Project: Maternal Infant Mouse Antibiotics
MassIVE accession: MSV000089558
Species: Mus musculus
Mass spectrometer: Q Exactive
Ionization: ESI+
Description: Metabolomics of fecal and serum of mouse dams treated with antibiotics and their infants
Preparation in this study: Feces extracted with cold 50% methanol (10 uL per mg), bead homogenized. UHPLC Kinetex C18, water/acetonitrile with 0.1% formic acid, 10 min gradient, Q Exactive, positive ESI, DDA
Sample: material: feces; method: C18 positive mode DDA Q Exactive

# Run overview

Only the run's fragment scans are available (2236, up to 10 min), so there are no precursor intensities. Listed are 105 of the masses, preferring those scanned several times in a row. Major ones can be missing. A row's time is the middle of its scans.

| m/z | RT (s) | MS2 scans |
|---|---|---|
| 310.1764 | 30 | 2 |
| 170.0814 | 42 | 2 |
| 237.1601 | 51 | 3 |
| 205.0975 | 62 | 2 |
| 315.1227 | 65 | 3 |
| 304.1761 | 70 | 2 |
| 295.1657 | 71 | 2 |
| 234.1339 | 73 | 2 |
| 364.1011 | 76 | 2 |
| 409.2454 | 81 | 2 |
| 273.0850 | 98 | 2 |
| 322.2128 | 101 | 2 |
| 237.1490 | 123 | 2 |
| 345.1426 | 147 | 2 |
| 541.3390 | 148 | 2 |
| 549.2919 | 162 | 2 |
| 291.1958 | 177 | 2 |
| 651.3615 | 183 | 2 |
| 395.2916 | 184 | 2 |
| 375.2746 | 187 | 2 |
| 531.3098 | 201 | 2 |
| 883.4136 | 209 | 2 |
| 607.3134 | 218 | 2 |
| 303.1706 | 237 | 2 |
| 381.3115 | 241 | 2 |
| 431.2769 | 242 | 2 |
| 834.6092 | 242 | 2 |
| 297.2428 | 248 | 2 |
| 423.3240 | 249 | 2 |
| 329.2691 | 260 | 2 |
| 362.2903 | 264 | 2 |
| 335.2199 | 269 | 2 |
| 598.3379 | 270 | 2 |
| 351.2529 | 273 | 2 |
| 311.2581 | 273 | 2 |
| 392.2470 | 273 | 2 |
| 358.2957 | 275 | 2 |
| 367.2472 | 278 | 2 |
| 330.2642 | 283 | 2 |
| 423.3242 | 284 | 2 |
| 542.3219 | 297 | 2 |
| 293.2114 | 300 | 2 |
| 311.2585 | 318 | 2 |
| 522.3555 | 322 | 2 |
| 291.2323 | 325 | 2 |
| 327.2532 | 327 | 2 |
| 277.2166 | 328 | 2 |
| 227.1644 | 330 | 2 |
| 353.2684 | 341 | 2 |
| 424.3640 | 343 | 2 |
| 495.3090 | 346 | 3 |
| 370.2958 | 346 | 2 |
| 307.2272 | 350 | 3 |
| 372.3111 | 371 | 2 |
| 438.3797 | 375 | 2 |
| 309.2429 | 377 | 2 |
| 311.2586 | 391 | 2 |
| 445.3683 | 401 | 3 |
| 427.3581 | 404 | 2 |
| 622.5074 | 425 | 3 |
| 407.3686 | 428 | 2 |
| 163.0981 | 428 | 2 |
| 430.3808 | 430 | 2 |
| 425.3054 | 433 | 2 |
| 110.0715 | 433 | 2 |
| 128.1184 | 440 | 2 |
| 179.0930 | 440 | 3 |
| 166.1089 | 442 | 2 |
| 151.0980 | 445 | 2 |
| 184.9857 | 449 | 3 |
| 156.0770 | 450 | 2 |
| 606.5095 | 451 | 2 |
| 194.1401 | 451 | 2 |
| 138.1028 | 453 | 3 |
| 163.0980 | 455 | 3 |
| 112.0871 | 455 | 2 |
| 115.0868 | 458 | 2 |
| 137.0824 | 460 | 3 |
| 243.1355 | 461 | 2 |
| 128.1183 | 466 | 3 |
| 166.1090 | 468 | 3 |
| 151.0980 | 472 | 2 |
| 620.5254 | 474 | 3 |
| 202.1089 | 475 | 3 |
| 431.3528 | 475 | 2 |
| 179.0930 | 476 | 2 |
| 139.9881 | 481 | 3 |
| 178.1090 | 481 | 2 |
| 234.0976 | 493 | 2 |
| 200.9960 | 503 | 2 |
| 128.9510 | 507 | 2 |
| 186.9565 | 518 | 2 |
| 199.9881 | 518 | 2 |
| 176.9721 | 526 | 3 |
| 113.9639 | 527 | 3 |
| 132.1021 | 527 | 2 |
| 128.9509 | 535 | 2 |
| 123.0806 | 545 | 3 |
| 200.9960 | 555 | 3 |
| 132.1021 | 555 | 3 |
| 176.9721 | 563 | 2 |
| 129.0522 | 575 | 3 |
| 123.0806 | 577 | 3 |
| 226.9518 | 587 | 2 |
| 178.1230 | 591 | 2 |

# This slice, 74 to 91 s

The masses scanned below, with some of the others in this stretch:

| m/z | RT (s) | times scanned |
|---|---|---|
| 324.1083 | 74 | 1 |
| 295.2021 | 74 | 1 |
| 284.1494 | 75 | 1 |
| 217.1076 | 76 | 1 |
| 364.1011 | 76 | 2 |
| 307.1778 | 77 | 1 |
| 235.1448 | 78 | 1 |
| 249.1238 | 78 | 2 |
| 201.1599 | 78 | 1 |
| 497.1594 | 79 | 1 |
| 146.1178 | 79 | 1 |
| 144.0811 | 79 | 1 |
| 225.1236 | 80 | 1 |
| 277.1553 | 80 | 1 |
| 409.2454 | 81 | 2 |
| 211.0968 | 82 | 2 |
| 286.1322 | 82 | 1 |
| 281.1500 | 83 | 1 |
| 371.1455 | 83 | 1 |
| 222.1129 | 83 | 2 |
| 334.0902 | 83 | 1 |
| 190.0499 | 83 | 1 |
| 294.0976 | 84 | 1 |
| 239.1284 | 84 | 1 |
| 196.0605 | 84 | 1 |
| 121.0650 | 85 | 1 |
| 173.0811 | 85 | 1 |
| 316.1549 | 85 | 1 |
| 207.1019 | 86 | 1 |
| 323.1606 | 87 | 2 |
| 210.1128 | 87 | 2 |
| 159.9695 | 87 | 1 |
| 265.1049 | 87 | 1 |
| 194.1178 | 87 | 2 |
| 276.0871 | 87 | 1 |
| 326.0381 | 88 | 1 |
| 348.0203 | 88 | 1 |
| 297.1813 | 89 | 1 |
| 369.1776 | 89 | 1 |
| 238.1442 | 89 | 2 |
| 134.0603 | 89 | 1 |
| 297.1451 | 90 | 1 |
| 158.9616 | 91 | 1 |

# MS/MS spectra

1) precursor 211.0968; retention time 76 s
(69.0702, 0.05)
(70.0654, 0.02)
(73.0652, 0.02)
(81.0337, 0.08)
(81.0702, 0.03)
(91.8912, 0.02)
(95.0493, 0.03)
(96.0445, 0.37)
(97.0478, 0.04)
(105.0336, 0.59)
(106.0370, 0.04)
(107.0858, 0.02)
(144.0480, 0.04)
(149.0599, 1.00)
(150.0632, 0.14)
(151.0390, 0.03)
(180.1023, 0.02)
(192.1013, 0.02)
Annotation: Ion C11H15O4+, likely [M+H]+ of C11H14O4; structure open. Likely class: Benzene and substituted derivatives.
Peak assignments:
69.0702: C5H9+
81.0337: C5H5O+
105.0336: C7H5O+
149.0599: C9H9O2+ loss of C2H6O2
Structure candidates for C11H14O4 [M+H]+, most likely first:
2-(2-Hydroxyethoxy)ethyl benzoate, O=C(OCCOCCO)c1ccccc1: 55%
other: 45%

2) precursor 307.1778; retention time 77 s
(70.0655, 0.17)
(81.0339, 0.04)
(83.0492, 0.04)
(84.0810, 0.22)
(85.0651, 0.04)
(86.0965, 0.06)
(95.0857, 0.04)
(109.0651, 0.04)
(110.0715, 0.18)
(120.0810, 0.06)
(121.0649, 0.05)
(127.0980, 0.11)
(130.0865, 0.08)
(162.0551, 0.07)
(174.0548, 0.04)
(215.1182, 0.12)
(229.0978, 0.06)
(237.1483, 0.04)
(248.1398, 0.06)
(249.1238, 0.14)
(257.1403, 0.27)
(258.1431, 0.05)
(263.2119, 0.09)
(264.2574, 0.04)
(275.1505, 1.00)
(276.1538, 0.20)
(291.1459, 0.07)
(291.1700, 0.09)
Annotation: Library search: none. No formula scored well. Losses from the precursor: CH4O to 275.1505. Fragments with one fitting formula: 130.0865 C6H12NO2+, 127.0980 C5H11N4+, 120.0810 C8H10N+, 110.0715 C5H8N3+, 86.0965 C5H12N+, 84.0810 C5H10N+, 70.0655 C4H8N+. Commonly read as 110.0715 (histidine immonium), 84.0810 (lysine or pipecolate immonium), 70.0655 (proline immonium), though other structures fit.

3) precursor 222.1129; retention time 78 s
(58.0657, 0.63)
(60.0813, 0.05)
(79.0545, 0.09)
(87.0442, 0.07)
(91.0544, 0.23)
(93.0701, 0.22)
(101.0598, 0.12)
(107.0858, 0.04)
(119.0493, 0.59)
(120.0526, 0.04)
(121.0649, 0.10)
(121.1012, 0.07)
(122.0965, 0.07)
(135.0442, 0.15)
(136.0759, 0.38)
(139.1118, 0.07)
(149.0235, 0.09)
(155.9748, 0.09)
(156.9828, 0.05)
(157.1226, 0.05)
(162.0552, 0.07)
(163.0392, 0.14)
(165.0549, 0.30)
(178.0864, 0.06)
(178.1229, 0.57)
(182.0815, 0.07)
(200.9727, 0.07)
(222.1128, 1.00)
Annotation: Composition C12H16NO3+; not identified further.
Peak assignments:
58.0657: C3H8N+
60.0813: C3H10N+
79.0545: C6H7+
87.0442: C4H7O2+
91.0544: C7H7+
93.0701: C7H9+
101.0598: C5H9O2+
107.0858: C8H11+
119.0493: C8H7O+
121.0649: C8H9O+
122.0965: C8H12N+
135.0442: C8H7O2+ loss of C4H9NO
136.0759: C8H10NO+ loss of C4H6O2
139.1118: C9H15O+ loss of C3HNO2
149.0235: C8H5O3+ loss of C4H11N
162.0552: C9H8NO2+ loss of C3H8O
163.0392: C9H7O3+ loss of C3H9N
165.0549: C9H9O3+ loss of C3H7N
178.0864: C10H12NO2+ loss of C2H4O
178.1229: C11H16NO+ loss of CO2
182.0815: C9H12NO3+ loss of C3H4
222.1128: C12H16NO3+ precursor

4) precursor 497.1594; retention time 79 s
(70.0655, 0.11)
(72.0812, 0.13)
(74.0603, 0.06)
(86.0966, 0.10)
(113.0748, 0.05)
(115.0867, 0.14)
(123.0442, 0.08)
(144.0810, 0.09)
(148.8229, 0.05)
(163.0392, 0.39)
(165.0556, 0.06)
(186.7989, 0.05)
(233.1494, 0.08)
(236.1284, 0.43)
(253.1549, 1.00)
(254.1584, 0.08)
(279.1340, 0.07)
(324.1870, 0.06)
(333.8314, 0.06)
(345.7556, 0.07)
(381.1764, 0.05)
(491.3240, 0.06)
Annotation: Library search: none. Formula candidates: C22H29N2O9S+ 0.48. Fragments with one fitting formula: 144.0810 C10H10N+, 123.0442 C7H7O2+, 115.0867 C5H11N2O+, 86.0966 C5H12N+, 74.0603 C3H8NO+, 72.0812 C4H10N+, 70.0655 C4H8N+.

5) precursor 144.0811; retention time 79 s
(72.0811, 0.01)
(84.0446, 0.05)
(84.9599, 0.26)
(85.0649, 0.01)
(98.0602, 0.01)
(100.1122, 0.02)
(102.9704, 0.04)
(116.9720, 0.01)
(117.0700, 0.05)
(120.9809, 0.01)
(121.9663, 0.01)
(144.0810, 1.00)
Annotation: Tentative composition C10H10N+.

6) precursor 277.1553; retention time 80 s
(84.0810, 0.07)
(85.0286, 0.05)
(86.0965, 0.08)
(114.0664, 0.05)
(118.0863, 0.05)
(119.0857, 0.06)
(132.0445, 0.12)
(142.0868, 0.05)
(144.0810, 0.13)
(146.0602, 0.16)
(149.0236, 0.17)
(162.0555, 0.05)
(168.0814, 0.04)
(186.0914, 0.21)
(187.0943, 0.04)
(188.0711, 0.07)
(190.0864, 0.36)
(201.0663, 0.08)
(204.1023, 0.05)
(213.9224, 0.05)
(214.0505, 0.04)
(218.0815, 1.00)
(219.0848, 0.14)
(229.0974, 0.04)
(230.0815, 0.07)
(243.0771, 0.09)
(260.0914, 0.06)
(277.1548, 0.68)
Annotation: Tentative composition C15H21N2O3+.
Peak assignments:
84.0810: C5H10N+
85.0286: C4H5O2+
86.0965: C5H12N+
118.0863: C5H12NO2+
119.0857: C9H11+
132.0445: C8H6NO+
142.0868: C7H12NO2+
144.0810: C10H10N+
146.0602: C9H8NO+
149.0236: C8H5O3+
162.0555: C9H8NO2+
168.0814: C12H10N+
186.0914: C12H12NO+ loss of C3H9NO2
188.0711: C11H10NO2+ loss of C4H11NO
190.0864: C11H12NO2+ loss of C4H9NO
204.1023: C12H14NO2+ loss of C3H7NO
218.0815: C12H12NO3+ loss of C3H9N
229.0974: C13H13N2O2+
277.1548: C15H21N2O3+ precursor

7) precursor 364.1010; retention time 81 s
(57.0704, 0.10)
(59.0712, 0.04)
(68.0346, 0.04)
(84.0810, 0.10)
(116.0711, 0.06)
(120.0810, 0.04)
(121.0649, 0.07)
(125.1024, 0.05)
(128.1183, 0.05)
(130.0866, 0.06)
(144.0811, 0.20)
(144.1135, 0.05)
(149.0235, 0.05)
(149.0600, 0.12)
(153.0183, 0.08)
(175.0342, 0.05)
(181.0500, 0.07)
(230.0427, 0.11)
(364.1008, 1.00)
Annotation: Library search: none. No formula scored well. Fragments with one fitting formula: 144.1135 C6H14N3O+, 144.0811 C10H10N+, 130.0866 C6H12NO2+, 128.1183 C6H14N3+, 121.0649 C8H9O+, 120.0810 C8H10N+, 116.0711 C5H10NO2+, 84.0810 C5H10N+, 57.0704 C4H9+. Commonly read as 120.0810 (phenylalanine immonium), 84.0810 (lysine or pipecolate immonium), though other structures fit.

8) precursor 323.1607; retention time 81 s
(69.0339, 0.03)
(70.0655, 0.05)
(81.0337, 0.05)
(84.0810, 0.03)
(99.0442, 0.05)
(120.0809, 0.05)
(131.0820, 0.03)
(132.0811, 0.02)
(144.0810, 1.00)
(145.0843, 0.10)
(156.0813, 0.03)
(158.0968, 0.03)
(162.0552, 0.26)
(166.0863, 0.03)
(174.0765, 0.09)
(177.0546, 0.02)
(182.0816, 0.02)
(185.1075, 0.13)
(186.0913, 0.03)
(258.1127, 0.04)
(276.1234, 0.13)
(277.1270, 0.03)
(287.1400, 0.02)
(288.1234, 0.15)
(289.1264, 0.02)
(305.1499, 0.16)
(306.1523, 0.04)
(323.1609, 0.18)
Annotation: Ion C16H23N2O5+, likely [M+H]+ of C16H22N2O5; structure open.
Peak assignments:
70.0655: C4H8N+
81.0337: C5H5O+
99.0442: C5H7O2+
120.0809: C8H10N+
144.0810: C10H10N+
162.0552: C9H8NO2+
174.0765: C7H12NO4+
185.1075: C12H13N2+
258.1127: C15H16NO3+
276.1234: C15H18NO4+ loss of CH5NO
288.1234: C16H18NO4+ loss of H2O + NH3
305.1499: C16H21N2O4+ loss of H2O
323.1609: C16H23N2O5+ precursor

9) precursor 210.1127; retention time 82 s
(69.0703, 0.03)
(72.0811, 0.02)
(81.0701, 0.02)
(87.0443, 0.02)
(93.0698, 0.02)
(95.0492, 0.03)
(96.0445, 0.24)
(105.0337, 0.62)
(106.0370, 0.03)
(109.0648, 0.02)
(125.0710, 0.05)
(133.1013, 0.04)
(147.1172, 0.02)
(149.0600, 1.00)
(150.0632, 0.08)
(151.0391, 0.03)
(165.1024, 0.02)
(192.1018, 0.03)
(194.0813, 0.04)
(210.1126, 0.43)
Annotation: Composition C11H16NO3+; not identified further.
Peak assignments:
96.0445: C5H6NO+
105.0337: C7H5O+
149.0600: C9H9O2+ loss of C2H7NO
194.0813: C10H12NO3+ loss of CH4
210.1126: C11H16NO3+ precursor
Structure candidates for C11H15NO3 [M+H]+, most likely first:
N,N-bis(2-hydroxyethyl)benzamide, O=C(c1ccccc1)N(CCO)CCO: 11%
other: 89%

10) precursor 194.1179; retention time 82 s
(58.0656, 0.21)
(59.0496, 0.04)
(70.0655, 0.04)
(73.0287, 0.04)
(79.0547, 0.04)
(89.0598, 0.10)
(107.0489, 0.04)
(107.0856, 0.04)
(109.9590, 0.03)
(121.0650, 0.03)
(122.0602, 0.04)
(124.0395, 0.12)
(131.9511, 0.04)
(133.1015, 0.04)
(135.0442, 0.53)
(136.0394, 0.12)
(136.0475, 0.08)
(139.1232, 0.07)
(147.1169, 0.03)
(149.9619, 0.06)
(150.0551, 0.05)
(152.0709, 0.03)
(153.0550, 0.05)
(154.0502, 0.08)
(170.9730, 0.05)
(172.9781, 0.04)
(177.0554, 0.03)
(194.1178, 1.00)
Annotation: Ion C11H16NO2+, likely [M+H]+ of C11H15NO2; structure open.
Peak assignments:
58.0656: C3H8N+
59.0496: C3H7O+
70.0655: C4H8N+
73.0287: C3H5O2+
79.0547: C6H7+
107.0489: C7H7O+ loss of C4H9NO
107.0856: C8H11+ loss of C3H5NO2
121.0650: C8H9O+ loss of C3H7NO
122.0602: C7H8NO+ loss of C4H8O
124.0395: C6H6NO2+ loss of C5H10
135.0442: C8H7O2+ loss of C3H9N
136.0394: C7H6NO2+ loss of C4H10
150.0551: C8H8NO2+ loss of C3H8
152.0709: C8H10NO2+ loss of C3H6
194.1178: C11H16NO2+ precursor

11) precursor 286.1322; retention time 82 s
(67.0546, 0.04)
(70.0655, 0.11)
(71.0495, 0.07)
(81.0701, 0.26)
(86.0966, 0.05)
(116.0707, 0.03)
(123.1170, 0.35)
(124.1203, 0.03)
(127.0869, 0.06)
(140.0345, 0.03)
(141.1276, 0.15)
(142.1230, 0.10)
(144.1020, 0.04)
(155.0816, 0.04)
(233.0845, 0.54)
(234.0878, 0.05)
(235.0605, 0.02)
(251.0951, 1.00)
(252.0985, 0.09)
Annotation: Tentative composition C10H24NO6S+.
Peak assignments:
67.0546: C5H7+
71.0495: C4H7O+
81.0701: C6H9+
123.1170: C9H15+
141.1276: C9H17O+
233.0845: C10H17O4S+ loss of 2 H2O + NH3
251.0951: C10H19O5S+ loss of H2O + NH3

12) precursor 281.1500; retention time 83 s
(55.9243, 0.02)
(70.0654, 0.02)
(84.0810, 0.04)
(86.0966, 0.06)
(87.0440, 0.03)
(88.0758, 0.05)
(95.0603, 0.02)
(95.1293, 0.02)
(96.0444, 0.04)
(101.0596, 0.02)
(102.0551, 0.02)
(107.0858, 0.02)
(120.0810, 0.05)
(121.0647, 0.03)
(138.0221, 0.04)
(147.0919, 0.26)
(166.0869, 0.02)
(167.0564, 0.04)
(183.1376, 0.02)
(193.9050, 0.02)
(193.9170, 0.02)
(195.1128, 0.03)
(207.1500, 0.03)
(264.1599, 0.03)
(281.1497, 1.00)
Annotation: Tentatively COc1cc(C=CC(=O)NCC(O)CCN)ccc1O or a related isomer (C14H20N2O4, [M+H]+). This scan alone may not settle the call.
Peak assignments:
70.0654: C4H8N+
84.0810: C5H10N+
86.0966: C5H12N+
87.0440: C4H7O2+
88.0758: C4H10NO+
95.0603: C5H7N2+
96.0444: C5H6NO+
101.0596: C5H9O2+
102.0551: C4H8NO2+
107.0858: C8H11+
120.0810: C8H10N+
121.0647: C8H9O+
147.0919: C9H11N2+
166.0869: C9H12NO2+
183.1376: C11H19O2+ loss of C3H2N2O2
195.1128: C10H15N2O2+ loss of C4H6O2
207.1500: C12H19N2O+ loss of C2H2O3
281.1497: C14H21N2O4+ precursor
Structure candidates for C14H20N2O4 [M+H]+, most likely first:
COc1cc(C=CC(=O)NCC(O)CCN)ccc1O: 33%
COc1cc(C=CC(O)=NCCC(O)CN)ccc1O: 9%
other: 58%

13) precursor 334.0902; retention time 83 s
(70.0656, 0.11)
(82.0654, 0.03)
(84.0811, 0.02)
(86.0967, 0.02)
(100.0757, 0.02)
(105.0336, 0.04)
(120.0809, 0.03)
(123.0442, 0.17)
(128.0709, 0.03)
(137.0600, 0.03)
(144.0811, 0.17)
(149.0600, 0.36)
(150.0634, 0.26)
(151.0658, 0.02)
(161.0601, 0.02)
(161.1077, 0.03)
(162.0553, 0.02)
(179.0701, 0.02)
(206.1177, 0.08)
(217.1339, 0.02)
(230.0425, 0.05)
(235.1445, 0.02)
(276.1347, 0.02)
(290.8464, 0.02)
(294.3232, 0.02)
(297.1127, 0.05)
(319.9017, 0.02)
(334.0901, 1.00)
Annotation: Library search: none. No formula scored well. Fragments with one fitting formula: 144.0811 C10H10N+, 137.0600 C8H9O2+, 128.0709 C6H10NO2+, 123.0442 C7H7O2+, 120.0809 C8H10N+, 100.0757 C5H10NO+, 86.0967 C5H12N+, 84.0811 C5H10N+, 82.0654 C5H8N+, 70.0656 C4H8N+. Commonly read as 70.0656 (proline immonium), though other structures fit.

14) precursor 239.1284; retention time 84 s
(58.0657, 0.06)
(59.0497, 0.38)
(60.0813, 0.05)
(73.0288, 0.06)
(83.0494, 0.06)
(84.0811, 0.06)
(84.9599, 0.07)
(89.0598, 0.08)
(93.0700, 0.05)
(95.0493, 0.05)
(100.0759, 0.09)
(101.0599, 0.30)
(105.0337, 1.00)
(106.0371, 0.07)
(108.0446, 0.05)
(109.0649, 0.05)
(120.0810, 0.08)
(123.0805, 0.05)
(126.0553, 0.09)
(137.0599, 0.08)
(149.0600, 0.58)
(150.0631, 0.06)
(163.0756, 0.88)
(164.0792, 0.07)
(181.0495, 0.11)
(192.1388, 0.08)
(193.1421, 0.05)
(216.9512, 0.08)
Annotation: Tentative composition C13H19O4+.
Peak assignments:
59.0497: C3H7O+
73.0288: C3H5O2+
83.0494: C5H7O+
89.0598: C4H9O2+
93.0700: C7H9+
95.0493: C6H7O+
101.0599: C5H9O2+
105.0337: C7H5O+
109.0649: C7H9O+
123.0805: C8H11O+
137.0599: C8H9O2+
149.0600: C9H9O2+ loss of C4H10O2
163.0756: C10H11O2+ loss of C3H8O2
181.0495: C9H9O4+ loss of C4H10

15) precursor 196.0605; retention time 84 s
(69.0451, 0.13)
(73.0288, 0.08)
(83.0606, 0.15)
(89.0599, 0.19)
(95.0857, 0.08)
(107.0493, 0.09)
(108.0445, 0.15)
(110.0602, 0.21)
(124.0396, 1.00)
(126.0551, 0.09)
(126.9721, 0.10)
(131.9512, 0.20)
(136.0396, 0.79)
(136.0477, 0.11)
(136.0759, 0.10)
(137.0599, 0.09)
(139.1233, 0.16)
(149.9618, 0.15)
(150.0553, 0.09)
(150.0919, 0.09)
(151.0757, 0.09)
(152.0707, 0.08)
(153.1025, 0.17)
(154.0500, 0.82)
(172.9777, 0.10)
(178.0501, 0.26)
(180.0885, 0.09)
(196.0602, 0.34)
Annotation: Ion C9H10NO4+, likely [M+H]+ of C9H9NO4; structure open.
Peak assignments:
73.0288: C3H5O2+
107.0493: C7H7O+ loss of C2H3NO3
108.0445: C6H6NO+ loss of C3H4O3
110.0602: C6H8NO+ loss of C3H2O3
124.0396: C6H6NO2+ loss of C3H4O2
126.0551: C6H8NO2+ loss of C3H2O2
136.0396: C7H6NO2+ loss of C2H4O2
137.0599: C8H9O2+ loss of CHNO2
150.0553: C8H8NO2+ loss of CH2O2
152.0707: C8H10NO2+ loss of CO2
154.0500: C7H8NO3+ loss of C2H2O
178.0501: C9H8NO3+ loss of H2O
196.0602: C9H10NO4+ precursor

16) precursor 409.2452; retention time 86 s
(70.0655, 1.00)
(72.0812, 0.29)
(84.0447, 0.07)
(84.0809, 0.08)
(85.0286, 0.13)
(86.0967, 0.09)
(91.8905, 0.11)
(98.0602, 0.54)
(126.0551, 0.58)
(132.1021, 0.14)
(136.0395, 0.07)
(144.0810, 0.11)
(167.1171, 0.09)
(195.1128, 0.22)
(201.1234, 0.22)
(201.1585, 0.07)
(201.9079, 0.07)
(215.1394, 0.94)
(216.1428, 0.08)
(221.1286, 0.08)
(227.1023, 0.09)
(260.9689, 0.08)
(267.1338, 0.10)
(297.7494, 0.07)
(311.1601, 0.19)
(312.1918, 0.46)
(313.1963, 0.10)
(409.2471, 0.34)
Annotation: Ion C20H33N4O5+, likely [M+H]+ of C20H32N4O5; structure open.
Peak assignments:
70.0655: C4H8N+
72.0812: C4H10N+
84.0447: C4H6NO+
84.0809: C5H10N+
85.0286: C4H5O2+
86.0967: C5H12N+
98.0602: C5H8NO+
126.0551: C6H8NO2+
132.1021: C6H14NO2+
136.0395: C7H6NO2+
144.0810: C10H10N+
195.1128: C10H15N2O2+
201.1234: C9H17N2O3+
215.1394: C10H19N2O3+
221.1286: C12H17N2O2+
227.1023: C10H15N2O4+
267.1338: C13H19N2O4+
311.1601: C15H23N2O5+ loss of C5H10N2
312.1918: C15H26N3O4+ loss of C5H7NO
409.2471: C20H33N4O5+ precursor
Structure candidates for C20H32N4O5 [M+H]+, most likely first:
CC(C)C(NC(=O)C1CCCN1C(=O)C1CCCN1C(=O)C1CCCN1)C(=O)O (in silico): 22%
other: 78%

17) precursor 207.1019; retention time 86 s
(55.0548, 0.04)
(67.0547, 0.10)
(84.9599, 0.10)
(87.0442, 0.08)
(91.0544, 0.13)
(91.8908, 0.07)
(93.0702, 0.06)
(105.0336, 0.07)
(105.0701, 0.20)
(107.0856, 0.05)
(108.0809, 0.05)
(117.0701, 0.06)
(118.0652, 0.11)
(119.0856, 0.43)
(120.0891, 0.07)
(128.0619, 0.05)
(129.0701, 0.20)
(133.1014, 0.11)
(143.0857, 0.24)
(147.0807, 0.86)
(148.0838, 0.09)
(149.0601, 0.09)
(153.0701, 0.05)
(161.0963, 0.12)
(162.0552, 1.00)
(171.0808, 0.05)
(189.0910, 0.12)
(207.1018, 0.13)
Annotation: Composition C12H15O3+; not identified further.
Peak assignments:
55.0548: C4H7+
67.0547: C5H7+
87.0442: C4H7O2+
91.0544: C7H7+
93.0702: C7H9+
105.0336: C7H5O+
105.0701: C8H9+
107.0856: C8H11+
117.0701: C9H9+ loss of C3H6O3
119.0856: C9H11+ loss of C3H4O3
129.0701: C10H9+ loss of C2H6O3
143.0857: C11H11+ loss of CH2O2 + H2O
147.0807: C10H11O+ loss of C2H4O2
149.0601: C9H9O2+ loss of C3H6O
153.0701: C12H9+ loss of 3 H2O
161.0963: C11H13O+ loss of CH2O2
171.0808: C12H11O+ loss of 2 H2O
189.0910: C12H13O2+ loss of H2O
207.1018: C12H15O3+ precursor
Structure candidates for C12H14O3 [M+H]+, most likely first:
CC(=O)C=CC=CC=CC1CCC(=O)O1 (in silico): 6%
1,5,5a,6,7,8a,9,9a-octahydroazuleno[6,7-b]furan-2,8-dione, O=C1CC2CC3C(=O)CCC3CC=C2O1: 6%
other: 88%

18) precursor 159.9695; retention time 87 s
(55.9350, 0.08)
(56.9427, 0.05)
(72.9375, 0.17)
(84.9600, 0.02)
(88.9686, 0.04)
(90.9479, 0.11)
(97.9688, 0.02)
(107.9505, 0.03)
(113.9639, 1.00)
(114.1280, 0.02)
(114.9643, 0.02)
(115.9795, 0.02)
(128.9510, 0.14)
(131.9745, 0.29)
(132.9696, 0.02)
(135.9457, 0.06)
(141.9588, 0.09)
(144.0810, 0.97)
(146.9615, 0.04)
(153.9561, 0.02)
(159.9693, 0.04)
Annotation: Reads as inorganic or metal-containing ion.

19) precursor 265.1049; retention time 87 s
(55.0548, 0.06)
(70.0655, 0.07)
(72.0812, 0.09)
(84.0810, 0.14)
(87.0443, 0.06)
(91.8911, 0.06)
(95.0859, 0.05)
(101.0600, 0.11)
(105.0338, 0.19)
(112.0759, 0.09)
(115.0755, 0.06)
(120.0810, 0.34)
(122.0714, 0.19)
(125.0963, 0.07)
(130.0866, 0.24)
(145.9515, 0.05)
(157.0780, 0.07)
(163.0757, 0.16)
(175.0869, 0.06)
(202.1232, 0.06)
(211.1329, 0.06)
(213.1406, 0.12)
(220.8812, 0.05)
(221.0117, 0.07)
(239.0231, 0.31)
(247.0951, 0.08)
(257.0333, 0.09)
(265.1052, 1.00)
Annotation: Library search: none. No formula scored well. Losses from the precursor: H2O to 247.0951. Fragments with one fitting formula: 130.0866 C6H12NO2+, 125.0963 C8H13O+, 122.0714 C6H8N3+, 120.0810 C8H10N+, 115.0755 C6H11O2+, 112.0759 C6H10NO+, 101.0600 C5H9O2+, 95.0859 C7H11+, 87.0443 C4H7O2+, 84.0810 C5H10N+, 72.0812 C4H10N+, 70.0655 C4H8N+, 55.0548 C4H7+. Commonly read as 120.0810 (phenylalanine immonium), 84.0810 (lysine or pipecolate immonium), 70.0655 (proline immonium), though other structures fit.

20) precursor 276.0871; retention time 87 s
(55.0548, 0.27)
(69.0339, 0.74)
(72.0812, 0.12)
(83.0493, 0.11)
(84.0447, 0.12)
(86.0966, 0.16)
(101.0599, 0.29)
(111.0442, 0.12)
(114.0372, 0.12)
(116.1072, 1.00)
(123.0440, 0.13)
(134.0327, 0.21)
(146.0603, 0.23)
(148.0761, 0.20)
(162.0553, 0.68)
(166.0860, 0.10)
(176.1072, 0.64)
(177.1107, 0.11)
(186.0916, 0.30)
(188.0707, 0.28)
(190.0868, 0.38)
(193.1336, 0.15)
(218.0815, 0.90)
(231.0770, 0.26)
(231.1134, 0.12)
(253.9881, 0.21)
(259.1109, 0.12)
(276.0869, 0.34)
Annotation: Tentative composition C14H14NO5+. This scan alone may not settle the call.
Peak assignments:
55.0548: C4H7+
69.0339: C4H5O+
83.0493: C5H7O+
84.0447: C4H6NO+
101.0599: C5H9O2+
111.0442: C6H7O2+
123.0440: C7H7O2+
146.0603: C9H8NO+
148.0761: C9H10NO+
162.0553: C9H8NO2+
176.1072: C11H14NO+ loss of C3O4
186.0916: C12H12NO+ loss of C2H2O4
188.0707: C11H10NO2+ loss of C3H4O3
190.0868: C11H12NO2+ loss of C3H2O3
218.0815: C12H12NO3+ loss of C2H2O2
276.0869: C14H14NO5+ precursor
Structure candidates for C14H13NO5 [M+H]+, most likely first:
CC=CC(=O)OCC(=O)c1ccc2c(c1)NC(=O)CO2: 30%
O=C(O)c1ccc(NC(=O)C2CC2)c(C2OC=CO2)c1: 7%
O=C1COc2ccc(C(=O)COC(=O)C3CC3)cc2N1: 4%
O=C(O)C(=Cc1ccc2c(c1)OCO2)NC(=O)C1CC1 (in silico): 3%
other: 56%

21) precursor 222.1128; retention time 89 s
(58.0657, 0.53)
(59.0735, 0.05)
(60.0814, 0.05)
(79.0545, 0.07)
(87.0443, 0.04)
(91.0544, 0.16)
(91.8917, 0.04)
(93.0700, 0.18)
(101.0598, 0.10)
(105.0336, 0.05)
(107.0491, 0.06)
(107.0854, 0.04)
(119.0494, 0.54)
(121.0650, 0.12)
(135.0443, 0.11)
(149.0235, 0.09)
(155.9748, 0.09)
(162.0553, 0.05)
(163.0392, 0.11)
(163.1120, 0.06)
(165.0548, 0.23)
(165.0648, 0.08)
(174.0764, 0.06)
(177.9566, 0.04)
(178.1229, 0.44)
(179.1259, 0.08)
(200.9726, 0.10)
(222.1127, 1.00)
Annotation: Composition C12H16NO3+; not identified further.
Peak assignments:
58.0657: C3H8N+
60.0814: C3H10N+
79.0545: C6H7+
87.0443: C4H7O2+
91.0544: C7H7+
93.0700: C7H9+
101.0598: C5H9O2+
105.0336: C7H5O+
107.0491: C7H7O+
107.0854: C8H11+
119.0494: C8H7O+
121.0650: C8H9O+
135.0443: C8H7O2+ loss of C4H9NO
149.0235: C8H5O3+ loss of C4H11N
162.0553: C9H8NO2+ loss of C3H8O
163.0392: C9H7O3+ loss of C3H9N
163.1120: C11H15O+ loss of CHNO2
165.0548: C9H9O3+ loss of C3H7N
178.1229: C11H16NO+ loss of CO2
222.1127: C12H16NO3+ precursor

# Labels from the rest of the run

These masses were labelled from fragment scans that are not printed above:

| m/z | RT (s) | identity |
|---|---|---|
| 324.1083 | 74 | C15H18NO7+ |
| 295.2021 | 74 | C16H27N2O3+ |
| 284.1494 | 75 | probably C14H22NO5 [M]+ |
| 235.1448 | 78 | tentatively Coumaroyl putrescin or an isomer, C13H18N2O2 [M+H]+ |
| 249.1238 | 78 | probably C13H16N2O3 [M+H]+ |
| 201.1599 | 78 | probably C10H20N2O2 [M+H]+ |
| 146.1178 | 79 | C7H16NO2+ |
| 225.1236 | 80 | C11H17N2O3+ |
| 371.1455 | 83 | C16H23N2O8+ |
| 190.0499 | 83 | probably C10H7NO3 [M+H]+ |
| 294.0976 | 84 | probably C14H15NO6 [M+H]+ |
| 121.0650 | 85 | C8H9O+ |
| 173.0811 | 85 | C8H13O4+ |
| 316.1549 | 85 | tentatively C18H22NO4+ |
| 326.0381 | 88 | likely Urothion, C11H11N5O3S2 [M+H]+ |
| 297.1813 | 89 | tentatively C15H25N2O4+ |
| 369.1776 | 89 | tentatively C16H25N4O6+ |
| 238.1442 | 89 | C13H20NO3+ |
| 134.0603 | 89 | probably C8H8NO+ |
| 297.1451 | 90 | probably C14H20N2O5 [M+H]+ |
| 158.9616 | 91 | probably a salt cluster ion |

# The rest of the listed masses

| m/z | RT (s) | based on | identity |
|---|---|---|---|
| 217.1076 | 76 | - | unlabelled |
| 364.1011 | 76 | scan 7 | unlabelled |
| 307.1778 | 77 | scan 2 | unlabelled |
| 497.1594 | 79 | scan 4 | unlabelled |
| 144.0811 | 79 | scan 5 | tentatively C10H10N+ |
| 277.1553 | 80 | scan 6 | tentatively C15H21N2O3+ |
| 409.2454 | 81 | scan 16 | probably C20H32N4O5 [M+H]+ |
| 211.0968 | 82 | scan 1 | probably C11H14O4 [M+H]+ |
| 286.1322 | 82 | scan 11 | tentatively C10H24NO6S+ |
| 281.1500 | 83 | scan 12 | tentatively COc1cc(C=CC(=O)NCC(O)CCN)ccc1O or an isomer, C14H20N2O4 [M+H]+ |
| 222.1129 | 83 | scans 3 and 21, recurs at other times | C12H16NO3+ (perhaps background, or a peak's tail) |
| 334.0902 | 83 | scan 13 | unlabelled |
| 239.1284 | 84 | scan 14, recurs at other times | tentatively C13H19O4+ (perhaps background, or a peak's tail) |
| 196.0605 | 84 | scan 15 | probably C9H9NO4 [M+H]+ |
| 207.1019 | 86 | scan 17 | C12H15O3+ |
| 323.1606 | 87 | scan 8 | probably C16H22N2O5 [M+H]+ |
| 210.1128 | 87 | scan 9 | C11H16NO3+ |
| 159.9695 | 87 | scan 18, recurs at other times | probably an inorganic or metal-containing ion (perhaps background, or a peak's tail) |
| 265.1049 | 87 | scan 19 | unlabelled |
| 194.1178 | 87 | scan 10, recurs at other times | probably C11H15NO2 [M+H]+ (perhaps background, or a peak's tail) |
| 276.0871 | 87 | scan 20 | tentatively C14H14NO5+ |
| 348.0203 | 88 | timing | probably [M+Na]+ of the molecule that gives 326.0381 (likely Urothion) |

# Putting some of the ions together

- At 88 s, 2 masses probably come from one molecule, likely Urothion (C11H11N5O3S2): 326.0381 [M+H]+ and 348.0203 [M+Na]+.